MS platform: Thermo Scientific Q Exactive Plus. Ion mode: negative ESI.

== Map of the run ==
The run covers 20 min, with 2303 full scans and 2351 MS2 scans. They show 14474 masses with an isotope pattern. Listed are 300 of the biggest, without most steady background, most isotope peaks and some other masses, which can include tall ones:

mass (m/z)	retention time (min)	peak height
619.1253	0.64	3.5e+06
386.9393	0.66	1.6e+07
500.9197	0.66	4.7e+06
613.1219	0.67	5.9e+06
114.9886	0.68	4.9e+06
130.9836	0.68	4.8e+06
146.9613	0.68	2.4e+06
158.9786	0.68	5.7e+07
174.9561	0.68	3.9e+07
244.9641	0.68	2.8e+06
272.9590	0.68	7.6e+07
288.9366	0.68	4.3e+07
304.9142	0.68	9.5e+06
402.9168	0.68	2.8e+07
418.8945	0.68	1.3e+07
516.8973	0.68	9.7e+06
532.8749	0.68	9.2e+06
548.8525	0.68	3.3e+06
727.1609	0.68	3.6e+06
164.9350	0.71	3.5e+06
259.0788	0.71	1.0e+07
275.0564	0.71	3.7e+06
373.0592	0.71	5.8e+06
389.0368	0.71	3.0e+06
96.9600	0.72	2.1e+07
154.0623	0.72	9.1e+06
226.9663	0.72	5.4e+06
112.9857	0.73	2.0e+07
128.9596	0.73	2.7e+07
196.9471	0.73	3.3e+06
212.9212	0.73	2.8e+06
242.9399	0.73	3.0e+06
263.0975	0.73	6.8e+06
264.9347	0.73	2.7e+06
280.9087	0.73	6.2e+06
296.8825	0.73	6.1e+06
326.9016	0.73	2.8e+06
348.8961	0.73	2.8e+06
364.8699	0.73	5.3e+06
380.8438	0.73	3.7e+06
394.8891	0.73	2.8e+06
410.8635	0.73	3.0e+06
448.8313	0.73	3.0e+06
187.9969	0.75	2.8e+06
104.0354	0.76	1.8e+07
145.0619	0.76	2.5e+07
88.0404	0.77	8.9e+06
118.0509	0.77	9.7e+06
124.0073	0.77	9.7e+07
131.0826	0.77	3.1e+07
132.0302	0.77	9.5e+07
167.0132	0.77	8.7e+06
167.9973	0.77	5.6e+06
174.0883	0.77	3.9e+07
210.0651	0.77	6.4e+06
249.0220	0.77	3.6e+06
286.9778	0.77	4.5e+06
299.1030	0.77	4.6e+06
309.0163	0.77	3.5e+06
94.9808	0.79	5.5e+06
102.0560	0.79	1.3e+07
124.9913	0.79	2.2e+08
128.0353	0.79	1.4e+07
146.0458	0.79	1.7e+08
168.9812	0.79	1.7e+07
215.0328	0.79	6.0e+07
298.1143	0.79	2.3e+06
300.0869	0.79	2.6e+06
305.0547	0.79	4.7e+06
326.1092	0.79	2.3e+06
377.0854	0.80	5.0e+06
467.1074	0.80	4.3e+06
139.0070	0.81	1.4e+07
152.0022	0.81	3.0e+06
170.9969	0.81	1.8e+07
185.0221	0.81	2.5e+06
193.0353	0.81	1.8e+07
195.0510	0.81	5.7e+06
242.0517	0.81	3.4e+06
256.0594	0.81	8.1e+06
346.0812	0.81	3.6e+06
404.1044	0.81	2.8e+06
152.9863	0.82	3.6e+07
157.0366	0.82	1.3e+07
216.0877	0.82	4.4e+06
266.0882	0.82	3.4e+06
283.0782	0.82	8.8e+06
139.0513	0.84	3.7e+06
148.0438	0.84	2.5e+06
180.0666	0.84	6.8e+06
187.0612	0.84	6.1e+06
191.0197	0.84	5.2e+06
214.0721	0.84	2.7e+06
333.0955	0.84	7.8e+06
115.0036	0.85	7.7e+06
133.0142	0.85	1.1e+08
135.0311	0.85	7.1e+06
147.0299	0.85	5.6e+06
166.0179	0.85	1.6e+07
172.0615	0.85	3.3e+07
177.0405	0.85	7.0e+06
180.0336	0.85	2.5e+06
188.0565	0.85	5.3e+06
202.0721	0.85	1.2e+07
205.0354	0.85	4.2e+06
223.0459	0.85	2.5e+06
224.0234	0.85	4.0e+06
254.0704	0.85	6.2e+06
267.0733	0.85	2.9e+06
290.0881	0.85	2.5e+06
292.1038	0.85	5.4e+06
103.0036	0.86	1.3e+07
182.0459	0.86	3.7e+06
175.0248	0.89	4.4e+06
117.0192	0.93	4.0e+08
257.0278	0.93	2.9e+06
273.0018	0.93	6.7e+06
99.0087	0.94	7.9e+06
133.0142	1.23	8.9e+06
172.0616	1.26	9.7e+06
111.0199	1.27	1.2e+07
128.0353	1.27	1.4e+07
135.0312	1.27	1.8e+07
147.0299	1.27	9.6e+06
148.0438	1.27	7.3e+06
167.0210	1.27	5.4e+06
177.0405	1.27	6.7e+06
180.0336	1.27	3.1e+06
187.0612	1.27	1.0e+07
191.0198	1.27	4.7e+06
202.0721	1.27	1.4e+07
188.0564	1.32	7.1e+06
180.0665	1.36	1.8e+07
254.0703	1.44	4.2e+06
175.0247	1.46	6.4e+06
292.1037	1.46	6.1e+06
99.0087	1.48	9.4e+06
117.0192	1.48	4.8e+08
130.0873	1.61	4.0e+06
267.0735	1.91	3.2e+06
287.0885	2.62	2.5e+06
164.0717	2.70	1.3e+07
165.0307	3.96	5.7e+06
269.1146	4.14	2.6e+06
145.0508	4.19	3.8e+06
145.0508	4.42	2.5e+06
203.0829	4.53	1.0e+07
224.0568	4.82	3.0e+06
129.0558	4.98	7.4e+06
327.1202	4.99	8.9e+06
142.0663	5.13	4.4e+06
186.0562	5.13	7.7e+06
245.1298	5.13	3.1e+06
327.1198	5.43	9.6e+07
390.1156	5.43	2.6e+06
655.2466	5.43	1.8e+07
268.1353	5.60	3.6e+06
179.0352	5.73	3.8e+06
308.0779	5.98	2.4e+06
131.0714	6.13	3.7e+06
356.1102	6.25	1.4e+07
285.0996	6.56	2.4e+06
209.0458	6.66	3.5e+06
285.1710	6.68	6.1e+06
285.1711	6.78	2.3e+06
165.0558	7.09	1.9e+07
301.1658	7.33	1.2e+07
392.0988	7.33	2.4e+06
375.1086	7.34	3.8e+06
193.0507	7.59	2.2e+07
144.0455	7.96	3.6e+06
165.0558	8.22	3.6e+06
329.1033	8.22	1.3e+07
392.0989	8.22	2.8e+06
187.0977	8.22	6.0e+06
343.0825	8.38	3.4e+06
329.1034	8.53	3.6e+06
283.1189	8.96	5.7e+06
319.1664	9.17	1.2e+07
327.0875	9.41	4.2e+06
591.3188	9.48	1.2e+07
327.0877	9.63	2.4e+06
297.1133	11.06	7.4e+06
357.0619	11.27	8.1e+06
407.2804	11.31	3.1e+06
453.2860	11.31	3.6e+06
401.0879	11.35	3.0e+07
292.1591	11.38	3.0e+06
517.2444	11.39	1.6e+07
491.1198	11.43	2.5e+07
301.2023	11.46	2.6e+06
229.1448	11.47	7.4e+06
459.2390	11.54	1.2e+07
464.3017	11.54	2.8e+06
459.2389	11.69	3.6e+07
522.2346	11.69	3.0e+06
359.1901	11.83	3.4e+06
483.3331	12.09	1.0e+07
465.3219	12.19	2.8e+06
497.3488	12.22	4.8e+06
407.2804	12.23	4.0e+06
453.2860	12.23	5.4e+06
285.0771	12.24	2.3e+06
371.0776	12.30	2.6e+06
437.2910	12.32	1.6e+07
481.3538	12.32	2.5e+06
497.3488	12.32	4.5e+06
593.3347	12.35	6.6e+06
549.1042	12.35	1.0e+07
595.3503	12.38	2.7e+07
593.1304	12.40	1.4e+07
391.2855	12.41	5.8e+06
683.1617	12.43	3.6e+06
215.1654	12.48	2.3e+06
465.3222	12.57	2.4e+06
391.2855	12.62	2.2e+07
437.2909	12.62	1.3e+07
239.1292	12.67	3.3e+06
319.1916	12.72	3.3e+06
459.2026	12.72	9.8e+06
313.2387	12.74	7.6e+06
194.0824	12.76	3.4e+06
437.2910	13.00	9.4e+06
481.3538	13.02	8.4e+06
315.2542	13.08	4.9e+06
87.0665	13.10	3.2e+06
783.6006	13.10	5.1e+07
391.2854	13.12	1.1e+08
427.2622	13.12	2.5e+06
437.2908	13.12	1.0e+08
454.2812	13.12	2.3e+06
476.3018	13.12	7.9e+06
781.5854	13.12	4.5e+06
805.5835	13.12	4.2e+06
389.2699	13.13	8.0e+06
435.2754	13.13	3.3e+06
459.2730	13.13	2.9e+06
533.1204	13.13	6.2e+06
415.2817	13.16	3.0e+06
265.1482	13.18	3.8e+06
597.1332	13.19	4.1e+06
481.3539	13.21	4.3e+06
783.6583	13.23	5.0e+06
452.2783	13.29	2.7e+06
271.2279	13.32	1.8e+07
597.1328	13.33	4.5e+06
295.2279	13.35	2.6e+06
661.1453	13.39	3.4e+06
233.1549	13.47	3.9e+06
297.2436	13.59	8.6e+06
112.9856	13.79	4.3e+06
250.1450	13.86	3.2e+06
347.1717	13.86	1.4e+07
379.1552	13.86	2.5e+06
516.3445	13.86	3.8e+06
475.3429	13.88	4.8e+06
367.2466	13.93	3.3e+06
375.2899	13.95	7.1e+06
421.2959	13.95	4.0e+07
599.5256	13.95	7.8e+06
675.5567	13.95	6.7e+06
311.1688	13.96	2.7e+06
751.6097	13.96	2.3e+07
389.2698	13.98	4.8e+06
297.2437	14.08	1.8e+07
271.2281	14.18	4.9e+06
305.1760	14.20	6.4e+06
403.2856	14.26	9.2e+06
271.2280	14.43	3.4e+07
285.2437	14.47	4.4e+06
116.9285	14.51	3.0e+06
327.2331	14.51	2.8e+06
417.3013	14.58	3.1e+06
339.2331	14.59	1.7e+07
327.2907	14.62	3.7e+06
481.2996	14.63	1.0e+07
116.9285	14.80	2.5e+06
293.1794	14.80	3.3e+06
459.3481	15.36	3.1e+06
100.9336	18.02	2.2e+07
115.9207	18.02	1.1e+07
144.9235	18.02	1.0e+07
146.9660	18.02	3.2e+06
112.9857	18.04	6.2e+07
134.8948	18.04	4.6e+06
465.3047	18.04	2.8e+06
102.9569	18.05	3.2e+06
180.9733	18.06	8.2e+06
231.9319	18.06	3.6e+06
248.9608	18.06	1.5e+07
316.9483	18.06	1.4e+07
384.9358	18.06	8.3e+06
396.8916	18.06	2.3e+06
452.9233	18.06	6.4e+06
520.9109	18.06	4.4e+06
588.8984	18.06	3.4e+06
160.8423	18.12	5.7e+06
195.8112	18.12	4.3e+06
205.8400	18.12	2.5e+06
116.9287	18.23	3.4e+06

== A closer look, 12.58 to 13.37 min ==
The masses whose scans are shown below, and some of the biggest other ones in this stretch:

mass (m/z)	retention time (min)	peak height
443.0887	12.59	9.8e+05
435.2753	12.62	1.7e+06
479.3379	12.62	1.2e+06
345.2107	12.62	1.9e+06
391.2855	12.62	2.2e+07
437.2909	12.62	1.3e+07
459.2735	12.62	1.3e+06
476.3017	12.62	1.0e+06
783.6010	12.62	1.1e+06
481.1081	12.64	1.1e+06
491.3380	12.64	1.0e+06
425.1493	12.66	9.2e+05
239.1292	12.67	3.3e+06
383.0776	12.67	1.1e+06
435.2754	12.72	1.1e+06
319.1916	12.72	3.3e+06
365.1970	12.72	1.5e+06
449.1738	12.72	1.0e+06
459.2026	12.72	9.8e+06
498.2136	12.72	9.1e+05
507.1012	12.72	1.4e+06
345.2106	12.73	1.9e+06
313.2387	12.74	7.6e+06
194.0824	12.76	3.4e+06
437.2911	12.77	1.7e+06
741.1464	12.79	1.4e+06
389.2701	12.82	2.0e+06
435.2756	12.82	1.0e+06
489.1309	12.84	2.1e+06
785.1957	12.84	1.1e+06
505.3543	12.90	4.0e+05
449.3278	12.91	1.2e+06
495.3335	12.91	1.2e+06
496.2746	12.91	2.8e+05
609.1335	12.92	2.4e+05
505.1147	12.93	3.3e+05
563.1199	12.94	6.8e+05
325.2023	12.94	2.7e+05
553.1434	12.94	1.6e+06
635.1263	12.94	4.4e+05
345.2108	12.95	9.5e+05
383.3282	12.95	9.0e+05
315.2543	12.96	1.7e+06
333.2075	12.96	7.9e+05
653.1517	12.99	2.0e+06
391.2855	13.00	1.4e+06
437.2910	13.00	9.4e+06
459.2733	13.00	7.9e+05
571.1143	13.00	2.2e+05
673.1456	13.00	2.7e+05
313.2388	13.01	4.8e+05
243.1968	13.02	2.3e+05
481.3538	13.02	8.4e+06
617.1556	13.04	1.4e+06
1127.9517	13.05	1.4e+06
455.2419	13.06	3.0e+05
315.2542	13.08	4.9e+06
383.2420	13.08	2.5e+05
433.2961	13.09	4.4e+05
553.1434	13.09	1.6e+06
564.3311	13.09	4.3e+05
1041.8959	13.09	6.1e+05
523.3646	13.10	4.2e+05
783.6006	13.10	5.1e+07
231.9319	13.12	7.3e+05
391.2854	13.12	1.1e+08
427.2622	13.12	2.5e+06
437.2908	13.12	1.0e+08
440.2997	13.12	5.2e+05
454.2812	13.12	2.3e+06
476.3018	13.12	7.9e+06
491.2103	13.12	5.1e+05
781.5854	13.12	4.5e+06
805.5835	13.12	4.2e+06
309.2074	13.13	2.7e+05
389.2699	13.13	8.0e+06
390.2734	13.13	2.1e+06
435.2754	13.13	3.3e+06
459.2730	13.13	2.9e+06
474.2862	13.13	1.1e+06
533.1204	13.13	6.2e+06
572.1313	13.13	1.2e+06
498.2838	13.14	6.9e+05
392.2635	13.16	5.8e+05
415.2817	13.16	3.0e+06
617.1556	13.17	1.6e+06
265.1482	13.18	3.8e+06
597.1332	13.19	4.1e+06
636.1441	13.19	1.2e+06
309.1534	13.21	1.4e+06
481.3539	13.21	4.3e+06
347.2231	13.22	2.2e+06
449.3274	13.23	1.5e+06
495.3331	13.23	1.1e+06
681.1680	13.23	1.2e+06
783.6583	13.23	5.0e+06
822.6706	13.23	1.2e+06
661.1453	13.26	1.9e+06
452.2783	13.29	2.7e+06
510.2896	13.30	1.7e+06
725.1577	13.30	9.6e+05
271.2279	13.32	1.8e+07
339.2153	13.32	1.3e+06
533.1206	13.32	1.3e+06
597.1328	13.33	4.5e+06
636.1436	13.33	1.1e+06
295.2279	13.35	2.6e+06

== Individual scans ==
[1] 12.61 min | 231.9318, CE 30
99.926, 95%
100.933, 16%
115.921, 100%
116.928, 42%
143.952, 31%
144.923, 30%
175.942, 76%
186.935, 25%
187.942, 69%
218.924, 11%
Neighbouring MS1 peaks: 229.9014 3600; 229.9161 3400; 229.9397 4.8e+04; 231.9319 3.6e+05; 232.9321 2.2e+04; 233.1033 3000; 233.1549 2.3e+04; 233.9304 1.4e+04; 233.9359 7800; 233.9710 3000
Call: Likely inorganic or metal-containing ion. Estimated probability 0.80.

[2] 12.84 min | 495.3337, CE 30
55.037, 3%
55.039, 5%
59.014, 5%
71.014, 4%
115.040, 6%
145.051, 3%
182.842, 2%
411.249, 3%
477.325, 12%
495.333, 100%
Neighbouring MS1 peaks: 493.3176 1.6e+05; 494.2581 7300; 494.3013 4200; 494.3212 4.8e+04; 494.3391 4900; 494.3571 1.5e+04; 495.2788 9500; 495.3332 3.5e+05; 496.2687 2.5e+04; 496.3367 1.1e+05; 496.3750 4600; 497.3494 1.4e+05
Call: Ion formula probably C28H47O7-.

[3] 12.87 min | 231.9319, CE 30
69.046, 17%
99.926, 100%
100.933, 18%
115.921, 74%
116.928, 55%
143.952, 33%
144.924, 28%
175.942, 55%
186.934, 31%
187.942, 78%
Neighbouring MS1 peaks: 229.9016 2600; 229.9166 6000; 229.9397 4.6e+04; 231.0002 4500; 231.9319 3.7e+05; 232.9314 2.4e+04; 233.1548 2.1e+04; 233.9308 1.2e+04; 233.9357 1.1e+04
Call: Likely inorganic or metal-containing ion. Estimated probability 0.80.

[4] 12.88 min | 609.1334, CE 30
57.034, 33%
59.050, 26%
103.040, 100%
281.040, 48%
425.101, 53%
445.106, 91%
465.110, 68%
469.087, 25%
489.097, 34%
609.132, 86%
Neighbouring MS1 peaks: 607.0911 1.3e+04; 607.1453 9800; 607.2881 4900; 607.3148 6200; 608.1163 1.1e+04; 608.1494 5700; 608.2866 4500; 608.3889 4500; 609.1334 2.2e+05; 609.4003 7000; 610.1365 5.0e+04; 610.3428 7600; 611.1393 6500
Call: No formula scored well. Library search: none.

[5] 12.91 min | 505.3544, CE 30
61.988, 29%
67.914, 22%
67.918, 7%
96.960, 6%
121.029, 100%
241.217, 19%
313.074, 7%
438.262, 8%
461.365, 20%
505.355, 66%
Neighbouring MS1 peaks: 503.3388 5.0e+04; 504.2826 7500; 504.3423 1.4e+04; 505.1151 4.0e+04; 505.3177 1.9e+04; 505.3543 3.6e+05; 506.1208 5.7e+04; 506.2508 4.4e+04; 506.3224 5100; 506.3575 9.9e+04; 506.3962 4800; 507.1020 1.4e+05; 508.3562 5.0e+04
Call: Ion formula probably C30H49O6-. A better scan would help confirm this. Estimated probability 0.72.
Annotated peaks: m/z 505.355 precursor | m/z 241.217 C15H29O2- | m/z 121.029 C7H5O2-

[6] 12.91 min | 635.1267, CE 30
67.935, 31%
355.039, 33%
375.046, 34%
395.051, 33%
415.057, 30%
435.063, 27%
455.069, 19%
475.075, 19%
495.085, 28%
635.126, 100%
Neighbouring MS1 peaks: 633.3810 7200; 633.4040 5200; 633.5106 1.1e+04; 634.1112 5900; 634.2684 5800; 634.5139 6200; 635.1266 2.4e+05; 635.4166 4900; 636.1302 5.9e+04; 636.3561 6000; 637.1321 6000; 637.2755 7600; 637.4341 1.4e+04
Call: No formula scored well. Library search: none.

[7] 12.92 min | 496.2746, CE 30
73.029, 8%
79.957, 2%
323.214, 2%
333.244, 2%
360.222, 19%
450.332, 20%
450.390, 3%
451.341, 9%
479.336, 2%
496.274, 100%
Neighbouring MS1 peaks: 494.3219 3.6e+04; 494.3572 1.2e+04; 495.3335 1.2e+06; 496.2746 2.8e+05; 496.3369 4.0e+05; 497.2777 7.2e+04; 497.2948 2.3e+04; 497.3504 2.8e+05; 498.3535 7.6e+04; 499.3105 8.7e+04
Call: No formula scored well. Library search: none. The spectrum may be mixed.

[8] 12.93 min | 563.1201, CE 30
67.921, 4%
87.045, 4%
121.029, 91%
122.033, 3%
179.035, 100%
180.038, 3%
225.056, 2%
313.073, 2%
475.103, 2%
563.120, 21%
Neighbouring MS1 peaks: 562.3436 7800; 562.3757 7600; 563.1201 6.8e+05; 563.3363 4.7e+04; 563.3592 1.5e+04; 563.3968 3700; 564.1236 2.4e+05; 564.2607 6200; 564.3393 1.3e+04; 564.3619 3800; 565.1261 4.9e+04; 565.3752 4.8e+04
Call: C29H23O12-; most likely C29H24O12 as [M-H]-. No structure assigned. Estimated probability 0.76.
Annotated peaks: m/z 563.120 precursor | m/z 179.035 C9H7O4- | m/z 121.029 C7H5O2- | m/z 87.045 C4H7O2-

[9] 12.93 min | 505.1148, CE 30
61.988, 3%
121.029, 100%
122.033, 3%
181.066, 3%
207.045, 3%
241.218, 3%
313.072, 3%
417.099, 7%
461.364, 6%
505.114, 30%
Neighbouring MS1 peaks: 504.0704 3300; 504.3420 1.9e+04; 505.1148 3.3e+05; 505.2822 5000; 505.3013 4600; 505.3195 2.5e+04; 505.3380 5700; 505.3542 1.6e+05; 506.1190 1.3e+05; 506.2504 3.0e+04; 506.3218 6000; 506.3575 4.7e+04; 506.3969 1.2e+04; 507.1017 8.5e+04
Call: Ion formula probably C27H21O10-. Estimated probability 0.66.
Annotated peaks: m/z 505.114 precursor | m/z 121.029 C7H5O2-

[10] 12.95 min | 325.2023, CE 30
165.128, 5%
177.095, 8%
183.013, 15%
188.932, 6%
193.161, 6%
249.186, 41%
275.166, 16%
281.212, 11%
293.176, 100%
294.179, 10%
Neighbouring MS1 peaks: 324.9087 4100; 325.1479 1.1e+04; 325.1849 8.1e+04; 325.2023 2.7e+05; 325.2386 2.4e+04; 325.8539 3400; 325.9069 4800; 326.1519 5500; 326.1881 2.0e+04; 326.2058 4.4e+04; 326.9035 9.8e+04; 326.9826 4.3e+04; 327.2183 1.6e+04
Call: C18H29O5-; most likely C18H30O5 as [M-H]-. No structure assigned. Estimated probability 0.96.
Annotated peaks: m/z 293.176 C17H25O4- (loss of CH4O) | m/z 281.212 C17H29O3- (loss of CO2) | m/z 249.186 C16H25O2- (loss of C2H4O3) | m/z 165.128 C11H17O-
Structure candidates for C18H30O5 [M-H]-, most likely first: 11-(2-methoxy-3,4-dimethyl-5-oxofuran-2-yl)undecanoic acid, COC1(CCCCCCCCCCC(=O)O)OC(=O)C(C)=C1C 0.18 | COC(=O)CCCCCCCCCCC1(O)OC(=O)C(C)=C1C 0.05 | CCC=C(C)C=CCCCC1(OC)CC(C)C(CC(=O)O)OO1 0.03 | not listed 0.74

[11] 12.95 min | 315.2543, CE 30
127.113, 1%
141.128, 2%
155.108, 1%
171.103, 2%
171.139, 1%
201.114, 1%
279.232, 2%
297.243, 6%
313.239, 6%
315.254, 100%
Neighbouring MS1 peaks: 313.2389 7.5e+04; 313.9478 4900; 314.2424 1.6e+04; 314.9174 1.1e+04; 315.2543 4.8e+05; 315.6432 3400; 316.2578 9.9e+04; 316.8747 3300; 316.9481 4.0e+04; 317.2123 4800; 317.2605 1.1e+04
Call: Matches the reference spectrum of 9,10-Dihydroxystearic acid. Formula C18H36O4, ion [M-H]-, structure CCCCCCCCC(O)C(O)CCCCCCCC(=O)O. Shorthand FA 18:0;O2. Branching and double-bond position are not determined by this spectrum. Compound class: Lipids and lipid-like molecules > Fatty Acyls.
Annotated peaks: m/z 315.254 precursor | m/z 297.243 C18H33O3- (loss of H2O) | m/z 279.232 C18H31O2- (loss of 2 H2O) | m/z 201.114 C10H17O4- | m/z 171.139 C10H19O2- | m/z 171.103 C9H15O3- | m/z 155.108 C9H15O2- | m/z 141.128 C9H17O- | m/z 127.113 C8H15O-

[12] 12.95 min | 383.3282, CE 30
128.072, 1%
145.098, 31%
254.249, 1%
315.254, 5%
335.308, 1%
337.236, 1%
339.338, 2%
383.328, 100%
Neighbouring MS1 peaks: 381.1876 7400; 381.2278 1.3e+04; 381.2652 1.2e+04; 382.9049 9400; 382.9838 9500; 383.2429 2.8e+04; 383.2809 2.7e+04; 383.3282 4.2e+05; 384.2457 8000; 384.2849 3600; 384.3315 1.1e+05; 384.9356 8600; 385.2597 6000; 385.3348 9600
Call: [M-H]- of C22H44N2O3; a weak lead is 2-amino-6-(hexadecanoylamino)hexanoic acid, CCCCCCCCCCCCCCCC(=O)NCCCCC(N)C(=O)O or something close to it. Estimated probability 0.67. Likely class: Carboxylic acids and derivatives.
Annotated peaks: m/z 383.328 precursor | m/z 339.338 C21H43N2O- (loss of CO2) | m/z 254.249 C16H32NO- | m/z 145.098 C6H13N2O2-

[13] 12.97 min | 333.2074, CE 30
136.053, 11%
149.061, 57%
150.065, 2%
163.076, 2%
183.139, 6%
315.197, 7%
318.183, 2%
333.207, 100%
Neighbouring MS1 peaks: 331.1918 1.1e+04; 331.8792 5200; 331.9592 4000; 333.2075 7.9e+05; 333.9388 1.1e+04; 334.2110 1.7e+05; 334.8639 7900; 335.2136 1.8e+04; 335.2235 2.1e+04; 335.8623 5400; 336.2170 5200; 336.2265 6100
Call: [M-H]- of C20H30O4; best candidate, uncertain: 7'-Carboxy-gamma-chromanol, Cc1c(O)cc2c(c1C)OC(C)(CCCC(C)CCC(=O)O)CC2. Estimated probability 0.56. Likely class: Benzopyrans.
Annotated peaks: m/z 333.207 precursor | m/z 315.197 C20H27O3- (loss of H2O) | m/z 183.139 C11H19O2- | m/z 163.076 C10H11O2- | m/z 149.061 C9H9O2- | m/z 136.053 C8H8O2-•
Structure candidates for C20H30O4 [M-H]-, most likely first: 7'-Carboxy-gamma-chromanol, Cc1c(O)cc2c(c1C)OC(C)(CCCC(C)CCC(=O)O)CC2 0.56 | not listed 0.44

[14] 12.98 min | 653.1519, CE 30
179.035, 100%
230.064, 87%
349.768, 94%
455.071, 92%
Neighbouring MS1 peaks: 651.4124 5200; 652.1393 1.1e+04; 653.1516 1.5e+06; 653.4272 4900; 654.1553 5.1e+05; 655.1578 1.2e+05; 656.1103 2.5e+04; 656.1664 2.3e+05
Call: Ion formula probably C32H29O15-. Estimated probability 0.64.
Annotated peaks: m/z 179.035 C9H7O4-

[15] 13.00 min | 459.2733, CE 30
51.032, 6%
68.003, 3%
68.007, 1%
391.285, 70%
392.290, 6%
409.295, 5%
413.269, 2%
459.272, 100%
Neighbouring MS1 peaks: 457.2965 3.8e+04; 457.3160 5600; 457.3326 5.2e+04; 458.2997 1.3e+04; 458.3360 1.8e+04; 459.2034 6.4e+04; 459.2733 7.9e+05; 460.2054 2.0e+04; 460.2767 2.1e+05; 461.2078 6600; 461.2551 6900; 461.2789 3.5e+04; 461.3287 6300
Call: Ion formula C25H40NaO6-; adduct and structure open. Another ion of the same compound would help confirm this. Estimated probability 0.98.
Annotated peaks: m/z 459.272 precursor | m/z 391.285 C24H39O4- (loss of CHNaO2)

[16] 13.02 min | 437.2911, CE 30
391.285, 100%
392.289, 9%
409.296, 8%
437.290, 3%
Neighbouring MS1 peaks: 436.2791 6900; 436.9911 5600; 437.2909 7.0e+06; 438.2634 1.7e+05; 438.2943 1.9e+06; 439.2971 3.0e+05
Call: Ion formula C25H41O6-; adduct and structure open. Estimated probability 1.00.
Annotated peaks: m/z 437.290 precursor | m/z 409.296 C24H41O5- (loss of CO) | m/z 391.285 C24H39O4- (loss of CH2O2)

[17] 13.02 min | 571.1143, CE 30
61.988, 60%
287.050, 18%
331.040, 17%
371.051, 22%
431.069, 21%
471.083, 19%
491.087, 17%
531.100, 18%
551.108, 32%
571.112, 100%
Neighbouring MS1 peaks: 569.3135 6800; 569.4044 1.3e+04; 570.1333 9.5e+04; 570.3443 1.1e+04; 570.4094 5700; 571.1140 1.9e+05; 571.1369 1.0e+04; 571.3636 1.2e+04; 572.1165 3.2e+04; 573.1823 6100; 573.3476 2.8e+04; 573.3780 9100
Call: Neutral losses: HF to 551.108. No formula scored well. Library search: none.

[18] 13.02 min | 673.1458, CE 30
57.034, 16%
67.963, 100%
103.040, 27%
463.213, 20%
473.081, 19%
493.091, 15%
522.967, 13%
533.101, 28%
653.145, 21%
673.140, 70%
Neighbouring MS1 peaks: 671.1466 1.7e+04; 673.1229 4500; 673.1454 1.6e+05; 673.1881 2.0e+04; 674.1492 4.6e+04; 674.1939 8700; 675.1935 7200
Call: No formula scored well. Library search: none.

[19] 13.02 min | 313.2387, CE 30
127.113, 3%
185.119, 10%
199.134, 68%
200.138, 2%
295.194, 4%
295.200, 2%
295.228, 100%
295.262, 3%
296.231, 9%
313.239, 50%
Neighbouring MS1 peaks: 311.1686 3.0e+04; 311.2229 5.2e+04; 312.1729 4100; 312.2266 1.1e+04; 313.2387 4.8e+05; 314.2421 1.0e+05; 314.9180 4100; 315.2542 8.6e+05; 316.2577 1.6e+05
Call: C18H33O4-; most likely C18H34O4 as [M-H]-. No structure assigned. Estimated probability 0.98.
Annotated peaks: m/z 313.239 precursor | m/z 295.228 C18H31O3- (loss of H2O) | m/z 199.134 C11H19O3- | m/z 185.119 C10H17O3-
Structure candidates for C18H34O4 [M-H]-, most likely first: 8-[3-(2-hydroxyoctyl)oxiran-2-yl]octanoic acid, CCCCCCC(O)CC1OC1CCCCCCCC(=O)O 0.08 | CCCCCCC(O)CC(=O)CCCCCCCCC(=O)O (in silico) 0.03 | not listed 0.89

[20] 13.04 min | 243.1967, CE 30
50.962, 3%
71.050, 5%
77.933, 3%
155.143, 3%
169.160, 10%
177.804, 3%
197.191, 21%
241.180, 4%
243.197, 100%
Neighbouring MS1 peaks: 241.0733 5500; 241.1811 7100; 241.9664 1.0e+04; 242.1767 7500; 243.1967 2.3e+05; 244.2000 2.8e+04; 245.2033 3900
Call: Ion formula C14H27O3-; adduct and structure open. Estimated probability 1.00. Likely class: Fatty Acyls.
Annotated peaks: m/z 243.197 precursor | m/z 197.191 C13H25O- (loss of CH2O2) | m/z 169.160 C11H21O- (loss of C3H6O2) | m/z 155.143 C10H19O- (loss of C4H8O2) | m/z 71.050 C4H7O-

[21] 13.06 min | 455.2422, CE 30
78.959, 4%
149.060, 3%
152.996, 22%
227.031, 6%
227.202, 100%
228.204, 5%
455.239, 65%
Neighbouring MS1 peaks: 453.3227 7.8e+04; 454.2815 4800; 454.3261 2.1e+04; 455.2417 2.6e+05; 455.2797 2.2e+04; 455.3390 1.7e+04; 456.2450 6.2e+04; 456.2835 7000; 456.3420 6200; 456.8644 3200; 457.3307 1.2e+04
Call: LPG 14:0, C20H41O9P, [M-H]-; lysophosphatidylglycerol by its class-specific fragments.
Annotated peaks: m/z 455.239 precursor | m/z 227.202 C14H27O2- | m/z 152.996 C3H6O5P- | m/z 78.959 O3P-

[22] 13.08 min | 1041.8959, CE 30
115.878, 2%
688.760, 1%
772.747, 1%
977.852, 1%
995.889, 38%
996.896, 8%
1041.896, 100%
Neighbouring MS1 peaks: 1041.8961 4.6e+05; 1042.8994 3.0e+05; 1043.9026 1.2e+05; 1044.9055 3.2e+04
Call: Ion formula probably C61H122N2O8P-. Estimated probability 0.86.
Annotated peaks: m/z 1041.896 precursor | m/z 995.889 C60H120N2O6P- (loss of CH2O2)

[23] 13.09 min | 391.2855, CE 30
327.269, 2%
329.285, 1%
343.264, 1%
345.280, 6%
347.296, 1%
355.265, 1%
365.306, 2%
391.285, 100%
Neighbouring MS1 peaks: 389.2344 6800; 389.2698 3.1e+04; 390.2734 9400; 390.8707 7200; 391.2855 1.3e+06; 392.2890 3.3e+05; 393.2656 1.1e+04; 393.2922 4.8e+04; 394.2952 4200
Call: [M-H]-, C24H40O4, CC(CCC(=O)O)C1CCC2C3CCC4CC(O)CCC4(C)C3CC(O)C12C, Deoxycholic acid [level 2] Could also be ChenoDeoxyCholic acid (CC(CCC(=O)O)C1CCC2C3C(O)CC4CC(O)CCC4(C)C3CCC12C). Belongs to Steroids and steroid derivatives.
Annotated peaks: m/z 391.285 precursor | m/z 355.265 C24H35O2- (loss of 2 H2O) | m/z 347.296 C23H39O2- (loss of CO2) | m/z 345.280 C23H37O2- (loss of CH2O2) | m/z 343.264 C23H35O2- (loss of CH4O2) | m/z 329.285 C23H37O- (loss of CH2O3) | m/z 327.269 C23H35O- (loss of CH2O2 + H2O)

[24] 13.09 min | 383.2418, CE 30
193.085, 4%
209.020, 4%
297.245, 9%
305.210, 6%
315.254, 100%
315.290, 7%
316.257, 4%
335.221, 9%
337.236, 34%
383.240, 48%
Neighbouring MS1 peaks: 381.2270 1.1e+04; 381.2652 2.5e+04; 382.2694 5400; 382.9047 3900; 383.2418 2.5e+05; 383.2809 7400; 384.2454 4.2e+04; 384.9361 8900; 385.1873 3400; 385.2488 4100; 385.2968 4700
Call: Ion formula C19H36NaO6-; adduct and structure open. Estimated probability 0.94. Likely class: Fatty Acyls. Another ion of the same compound would help confirm this.
Annotated peaks: m/z 383.240 precursor | m/z 337.236 C18H34NaO4- (loss of CH2O2) | m/z 315.254 C18H35O4- (loss of CHNaO2) | m/z 305.210 C17H30NaO3- (loss of C2H6O3) | m/z 193.085 C9H14NaO3-

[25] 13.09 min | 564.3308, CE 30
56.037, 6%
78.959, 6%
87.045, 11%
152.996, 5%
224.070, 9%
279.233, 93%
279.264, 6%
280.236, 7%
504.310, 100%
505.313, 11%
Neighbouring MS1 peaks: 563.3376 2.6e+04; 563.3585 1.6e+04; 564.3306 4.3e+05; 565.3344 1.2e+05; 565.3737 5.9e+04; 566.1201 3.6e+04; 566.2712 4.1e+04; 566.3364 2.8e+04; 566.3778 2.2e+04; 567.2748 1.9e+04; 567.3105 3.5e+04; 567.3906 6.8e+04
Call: Level 3: LPC 18:2 | C26H50NO7P | [M+HCOO]-.
Annotated peaks: m/z 504.310 C25H47NO7P- (loss of C2H4O2) | m/z 279.233 C18H31O2- | m/z 224.070 C7H15NO5P- | m/z 152.996 C3H6O5P- | m/z 87.045 C4H7O2- | m/z 78.959 O3P-

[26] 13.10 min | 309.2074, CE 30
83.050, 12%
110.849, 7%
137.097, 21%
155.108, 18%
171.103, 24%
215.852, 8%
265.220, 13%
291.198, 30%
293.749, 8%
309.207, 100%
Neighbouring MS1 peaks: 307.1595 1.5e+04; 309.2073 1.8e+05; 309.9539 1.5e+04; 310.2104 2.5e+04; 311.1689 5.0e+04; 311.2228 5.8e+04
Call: Ion formula C18H29O4-; adduct and structure open. A better scan would help confirm this. Estimated probability 0.96.
Annotated peaks: m/z 309.207 precursor | m/z 171.103 C9H15O3- | m/z 155.108 C9H15O2- | m/z 137.097 C9H13O- | m/z 83.050 C5H7O-

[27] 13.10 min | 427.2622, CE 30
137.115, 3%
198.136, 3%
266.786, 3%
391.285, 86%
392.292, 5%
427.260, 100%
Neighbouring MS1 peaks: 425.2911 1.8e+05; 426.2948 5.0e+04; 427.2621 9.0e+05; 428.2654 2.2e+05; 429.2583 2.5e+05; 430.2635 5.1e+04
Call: Elutes with scan 23, and the two masses fit one molecule, C24H40O4, as [M-H]- there and [M+Cl]- here. So this ion is probably C24H40ClO4-.
Annotated peaks: m/z 427.260 precursor | m/z 391.285 C24H39O4- (loss of HCl)

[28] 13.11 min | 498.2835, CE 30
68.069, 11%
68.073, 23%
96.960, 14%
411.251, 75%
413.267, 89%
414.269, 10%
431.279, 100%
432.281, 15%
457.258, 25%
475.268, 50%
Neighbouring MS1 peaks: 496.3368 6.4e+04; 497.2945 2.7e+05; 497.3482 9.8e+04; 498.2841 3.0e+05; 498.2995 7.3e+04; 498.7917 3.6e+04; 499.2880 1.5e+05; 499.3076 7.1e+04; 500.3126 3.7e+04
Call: Candidate ion formulas, none certain: C22H45NO9P-, score 0.85. Assuming C22H45NO9P-: peaks explained: 457.258 C20H42O9P-, 431.279 C19H44O8P-, 413.267 C19H42O7P-, 411.251 C19H40O7P-. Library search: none.

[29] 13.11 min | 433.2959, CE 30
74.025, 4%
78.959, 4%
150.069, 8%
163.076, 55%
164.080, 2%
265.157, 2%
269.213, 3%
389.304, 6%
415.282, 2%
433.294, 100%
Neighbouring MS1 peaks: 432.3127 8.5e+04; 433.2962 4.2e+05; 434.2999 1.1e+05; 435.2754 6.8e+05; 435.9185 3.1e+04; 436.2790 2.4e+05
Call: C26H41O5-; most likely C26H42O5 as [M-H]-. No structure assigned. Estimated probability 0.99.
Annotated peaks: m/z 433.294 precursor | m/z 269.213 C16H29O3- | m/z 163.076 C10H11O2- | m/z 150.069 C9H10O2-•

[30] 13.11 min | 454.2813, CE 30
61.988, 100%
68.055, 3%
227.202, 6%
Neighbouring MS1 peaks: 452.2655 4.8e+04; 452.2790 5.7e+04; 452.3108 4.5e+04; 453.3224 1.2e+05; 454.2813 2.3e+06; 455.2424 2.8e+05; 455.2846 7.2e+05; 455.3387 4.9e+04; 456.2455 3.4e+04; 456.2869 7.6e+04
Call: Elutes with scan 23, and the two masses fit one molecule, C24H40O4, as [M-H]- there and [M+NO3]- here. The ion is then C24H40NO7-.
Annotated peaks: m/z 227.202 C14H27O2-

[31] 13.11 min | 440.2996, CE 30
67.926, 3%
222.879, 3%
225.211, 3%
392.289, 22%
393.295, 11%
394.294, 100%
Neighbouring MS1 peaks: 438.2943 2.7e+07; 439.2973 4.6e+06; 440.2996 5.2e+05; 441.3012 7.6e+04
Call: Ion formula probably C22H43NNaO6-. Another ion of the same compound would help confirm this. Estimated probability 0.53.
Annotated peaks: m/z 394.294 C21H41NNaO4- (loss of CH2O2)

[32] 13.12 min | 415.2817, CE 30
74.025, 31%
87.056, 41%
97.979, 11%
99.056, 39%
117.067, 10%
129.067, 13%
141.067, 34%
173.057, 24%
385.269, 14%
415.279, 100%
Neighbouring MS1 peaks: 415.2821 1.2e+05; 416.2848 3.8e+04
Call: C21H39N2O6-; most likely C21H40N2O6 as [M-H]-. No structure assigned. Estimated probability 0.96. Likely class: Carboxylic acids and derivatives.
Annotated peaks: m/z 415.279 precursor | m/z 173.057 C6H9N2O4- | m/z 141.067 C6H9N2O2- | m/z 129.067 C5H9N2O2- | m/z 117.067 C4H9N2O2- | m/z 99.056 C4H7N2O- | m/z 87.056 C3H7N2O- | m/z 74.025 C2H4NO2-
Structure candidates for C21H40N2O6 [M-H]-, most likely first: CCCCCCCCCCCCCC(O)CC(=O)NCC(=O)NC(CO)C(=O)O (in silico) 0.15 | CC(C)CCCCCCCCCCC(O)CC(=O)NCC(=O)NC(CO)C(=O)O (in silico) 0.03 | not listed 0.82

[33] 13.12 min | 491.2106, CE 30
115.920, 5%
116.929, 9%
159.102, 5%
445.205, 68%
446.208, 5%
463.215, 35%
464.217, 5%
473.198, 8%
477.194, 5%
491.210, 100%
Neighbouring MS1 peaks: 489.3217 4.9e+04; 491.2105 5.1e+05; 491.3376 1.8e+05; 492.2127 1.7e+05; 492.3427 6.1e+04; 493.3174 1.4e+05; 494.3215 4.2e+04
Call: Neutral losses: CO to 463.215, CH2O2 to 445.205. Candidate ion formulas, none certain: C17H35N2O14-, score 0.41. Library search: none.

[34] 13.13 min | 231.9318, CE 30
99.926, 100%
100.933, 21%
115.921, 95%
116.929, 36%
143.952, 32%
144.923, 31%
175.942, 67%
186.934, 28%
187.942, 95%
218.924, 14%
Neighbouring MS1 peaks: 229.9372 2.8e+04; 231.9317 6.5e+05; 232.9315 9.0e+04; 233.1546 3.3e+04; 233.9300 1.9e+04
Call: Likely inorganic or metal-containing ion. Estimated probability 0.80.

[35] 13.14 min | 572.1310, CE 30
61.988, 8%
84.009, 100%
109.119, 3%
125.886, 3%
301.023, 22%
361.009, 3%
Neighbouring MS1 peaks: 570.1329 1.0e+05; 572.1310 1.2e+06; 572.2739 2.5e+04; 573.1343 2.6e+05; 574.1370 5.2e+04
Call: Candidate ion formulas, none certain: C29H22N3O10-, score 0.29. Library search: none.

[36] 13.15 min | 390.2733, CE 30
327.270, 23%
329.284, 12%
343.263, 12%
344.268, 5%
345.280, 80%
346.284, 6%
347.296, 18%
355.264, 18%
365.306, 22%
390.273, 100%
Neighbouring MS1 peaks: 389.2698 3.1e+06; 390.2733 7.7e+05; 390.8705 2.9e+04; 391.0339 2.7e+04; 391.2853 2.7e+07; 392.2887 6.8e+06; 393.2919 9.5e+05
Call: Ion formula C24H37O4-; adduct and structure open. Estimated probability 0.96. Likely class: Steroids and steroid derivatives. What was isolated is the M+1 isotope of that ion.

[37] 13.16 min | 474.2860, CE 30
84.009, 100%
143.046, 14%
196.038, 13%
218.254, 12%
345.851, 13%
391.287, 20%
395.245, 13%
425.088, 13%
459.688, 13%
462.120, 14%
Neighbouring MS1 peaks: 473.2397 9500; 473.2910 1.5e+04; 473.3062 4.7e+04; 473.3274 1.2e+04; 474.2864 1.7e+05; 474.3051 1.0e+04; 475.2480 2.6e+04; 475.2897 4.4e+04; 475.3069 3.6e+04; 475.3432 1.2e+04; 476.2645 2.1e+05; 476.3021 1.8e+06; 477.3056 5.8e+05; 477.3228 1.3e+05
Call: Ion formula probably C27H40NO6-. Estimated probability 0.67.
Annotated peaks: m/z 395.245 C25H33NO3-• | m/z 196.038 C9H8O5-• | m/z 84.009 C3H2NO2-

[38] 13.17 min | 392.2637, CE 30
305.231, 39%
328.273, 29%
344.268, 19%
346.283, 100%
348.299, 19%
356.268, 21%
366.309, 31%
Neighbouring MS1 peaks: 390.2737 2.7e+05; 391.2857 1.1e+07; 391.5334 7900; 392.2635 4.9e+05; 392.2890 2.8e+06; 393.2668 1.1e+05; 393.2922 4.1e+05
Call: Ion formula probably C23H38NO2S-. A better scan would help confirm this. The spectrum may be mixed.

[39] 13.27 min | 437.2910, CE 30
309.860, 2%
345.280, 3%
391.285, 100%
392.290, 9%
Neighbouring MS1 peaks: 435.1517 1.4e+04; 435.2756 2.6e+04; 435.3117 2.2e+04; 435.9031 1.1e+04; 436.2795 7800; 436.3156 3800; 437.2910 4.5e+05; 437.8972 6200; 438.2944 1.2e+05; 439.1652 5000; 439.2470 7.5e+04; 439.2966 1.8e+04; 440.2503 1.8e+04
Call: Appears at about the same time as scan 23, and the two masses fit one molecule, C24H40O4, as [M-H]- there and [M+HCOO]- here. So this ion is probably C25H41O6-.
Annotated peaks: m/z 391.285 C24H39O4- (loss of CH2O2)

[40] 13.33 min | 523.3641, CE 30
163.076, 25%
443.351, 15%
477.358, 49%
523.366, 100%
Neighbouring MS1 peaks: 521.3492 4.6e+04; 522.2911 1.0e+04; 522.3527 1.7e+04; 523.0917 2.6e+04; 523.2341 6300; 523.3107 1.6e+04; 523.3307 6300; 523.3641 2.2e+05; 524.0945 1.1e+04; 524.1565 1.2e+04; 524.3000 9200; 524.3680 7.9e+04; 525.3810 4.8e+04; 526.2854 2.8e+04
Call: Ion formula C30H51O7-; adduct and structure open. Estimated probability 0.99.
Annotated peaks: m/z 523.366 precursor | m/z 477.358 C29H49O5- (loss of CH2O2) | m/z 163.076 C10H11O2-

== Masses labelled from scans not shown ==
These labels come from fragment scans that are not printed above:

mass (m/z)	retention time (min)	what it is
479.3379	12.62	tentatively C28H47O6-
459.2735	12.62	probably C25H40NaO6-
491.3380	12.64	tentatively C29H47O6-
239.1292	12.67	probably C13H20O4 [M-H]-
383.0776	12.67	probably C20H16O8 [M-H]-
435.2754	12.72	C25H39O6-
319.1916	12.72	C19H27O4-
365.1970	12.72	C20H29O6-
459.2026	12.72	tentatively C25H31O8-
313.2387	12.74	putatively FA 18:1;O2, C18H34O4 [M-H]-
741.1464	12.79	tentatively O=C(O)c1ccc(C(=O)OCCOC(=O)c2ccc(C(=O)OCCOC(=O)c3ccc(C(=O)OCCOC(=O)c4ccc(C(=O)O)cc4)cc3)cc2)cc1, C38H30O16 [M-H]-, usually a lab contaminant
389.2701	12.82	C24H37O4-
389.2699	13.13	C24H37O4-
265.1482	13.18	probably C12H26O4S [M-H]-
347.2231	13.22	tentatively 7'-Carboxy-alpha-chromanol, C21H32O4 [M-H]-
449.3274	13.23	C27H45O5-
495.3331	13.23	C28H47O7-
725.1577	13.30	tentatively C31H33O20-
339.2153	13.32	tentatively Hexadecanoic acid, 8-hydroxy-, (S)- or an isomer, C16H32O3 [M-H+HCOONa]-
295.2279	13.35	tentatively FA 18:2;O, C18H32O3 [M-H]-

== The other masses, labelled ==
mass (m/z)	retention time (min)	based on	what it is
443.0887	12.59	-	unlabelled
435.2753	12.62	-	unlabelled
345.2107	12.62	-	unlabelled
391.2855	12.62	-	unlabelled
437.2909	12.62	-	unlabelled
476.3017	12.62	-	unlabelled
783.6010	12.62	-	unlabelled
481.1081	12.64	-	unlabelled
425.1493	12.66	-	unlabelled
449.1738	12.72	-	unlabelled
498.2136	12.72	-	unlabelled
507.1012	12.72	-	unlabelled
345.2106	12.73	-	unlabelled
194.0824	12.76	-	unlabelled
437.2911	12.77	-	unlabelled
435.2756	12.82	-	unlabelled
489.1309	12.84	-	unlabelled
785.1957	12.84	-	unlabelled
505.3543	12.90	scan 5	tentatively C30H49O6-
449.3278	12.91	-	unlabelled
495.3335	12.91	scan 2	tentatively C28H47O7-
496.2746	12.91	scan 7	unlabelled
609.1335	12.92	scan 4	unlabelled
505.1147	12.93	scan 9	tentatively C27H21O10-
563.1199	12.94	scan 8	probably C29H24O12 [M-H]-
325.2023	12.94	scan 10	probably C18H30O5 [M-H]-
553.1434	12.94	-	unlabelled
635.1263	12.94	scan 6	unlabelled
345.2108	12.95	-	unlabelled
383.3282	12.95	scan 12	tentatively 2-amino-6-(hexadecanoylamino)hexanoic acid or an isomer, C22H44N2O3 [M-H]-
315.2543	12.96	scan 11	putatively 9,10-Dihydroxystearic acid or an isomer, C18H36O4 [M-H]-
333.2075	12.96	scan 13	tentatively 7'-Carboxy-gamma-chromanol, C20H30O4 [M-H]-
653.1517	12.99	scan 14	tentatively C32H29O15-
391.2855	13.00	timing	probably [M-H]- of the molecule that gives 437.2910 (C24H40O4)
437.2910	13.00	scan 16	C25H41O6-, which with 391.2855 and 459.2733 fits [M+HCOO]- of C24H40O4
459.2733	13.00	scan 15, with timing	probably [M-H+HCOONa]- of the molecule that gives 437.2910 (C24H40O4)
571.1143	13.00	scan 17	unlabelled
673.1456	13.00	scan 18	unlabelled
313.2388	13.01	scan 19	probably C18H34O4 [M-H]-
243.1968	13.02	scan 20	C14H27O3-
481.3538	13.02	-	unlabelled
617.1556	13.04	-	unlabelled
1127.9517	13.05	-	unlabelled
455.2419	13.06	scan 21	LPG 14:0, C20H41O9P [M-H]-
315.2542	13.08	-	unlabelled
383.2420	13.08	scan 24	probably C19H36NaO6-
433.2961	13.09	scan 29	probably C26H42O5 [M-H]-
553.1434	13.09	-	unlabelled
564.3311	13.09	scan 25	LPC 18:2, C26H50NO7P [M+HCOO]-
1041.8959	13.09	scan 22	tentatively C61H122N2O8P-
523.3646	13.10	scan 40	C30H51O7-
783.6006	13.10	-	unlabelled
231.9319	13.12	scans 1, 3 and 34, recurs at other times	probably an inorganic or metal-containing ion (perhaps background, or a peak's tail)
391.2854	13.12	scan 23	putatively Deoxycholic acid or an isomer, C24H40O4 [M-H]-
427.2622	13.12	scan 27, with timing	probably [M+Cl]- of the molecule that gives 391.2854 (putatively Deoxycholic acid or an isomer)
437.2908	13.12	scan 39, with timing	probably [M+HCOO]- of the molecule that gives 391.2854 (putatively Deoxycholic acid or an isomer)
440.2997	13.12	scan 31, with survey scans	probably an isotope peak of 437.2908, and not the ion that its scan alone suggests
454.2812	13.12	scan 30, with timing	probably [M+NO3]- of the molecule that gives 391.2854 (putatively Deoxycholic acid or an isomer)
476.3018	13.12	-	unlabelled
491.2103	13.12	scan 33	unlabelled
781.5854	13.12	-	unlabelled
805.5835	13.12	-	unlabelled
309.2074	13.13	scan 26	probably C18H29O4-
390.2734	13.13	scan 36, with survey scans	probably an isotope peak of 389.2699
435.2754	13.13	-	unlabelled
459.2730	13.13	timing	probably [M-H+HCOONa]- of the molecule that gives 391.2854 (putatively Deoxycholic acid or an isomer)
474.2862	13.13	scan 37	tentatively C27H40NO6-
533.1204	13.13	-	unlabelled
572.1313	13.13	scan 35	unlabelled
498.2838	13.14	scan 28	unlabelled
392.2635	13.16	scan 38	tentatively C23H38NO2S- (the spectrum may be mixed)
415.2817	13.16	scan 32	probably C21H40N2O6 [M-H]-
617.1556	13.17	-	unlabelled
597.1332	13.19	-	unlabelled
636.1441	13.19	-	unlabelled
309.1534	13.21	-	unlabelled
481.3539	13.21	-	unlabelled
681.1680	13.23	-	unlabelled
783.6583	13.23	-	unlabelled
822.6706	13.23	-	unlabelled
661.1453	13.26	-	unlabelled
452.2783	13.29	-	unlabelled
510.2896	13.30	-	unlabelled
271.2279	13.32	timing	probably [M-H]- of the molecule that gives 339.2153 (tentatively Hexadecanoic acid, 8-hydroxy-, (S)- or an isomer)
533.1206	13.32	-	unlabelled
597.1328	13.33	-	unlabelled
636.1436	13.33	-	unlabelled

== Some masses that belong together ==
- At 13.00 min, 3 masses probably come from one molecule, C24H40O4: 437.2910 [M+HCOO]-, 391.2855 [M-H]- and 459.2733 [M-H+HCOONa]-.
- At 13.12 min, 5 masses probably come from one molecule, putatively Deoxycholic acid or an isomer (C24H40O4): 391.2854 [M-H]-, 437.2908 [M+HCOO]-, 427.2622 [M+Cl]-, 454.2812 [M+NO3]- and 459.2730 [M-H+HCOONa]-.
- At 13.32 min, 2 masses probably come from one molecule, tentatively Hexadecanoic acid, 8-hydroxy-, (S)- or an isomer (C16H32O3): 339.2153 [M-H+HCOONa]- and 271.2279 [M-H]-.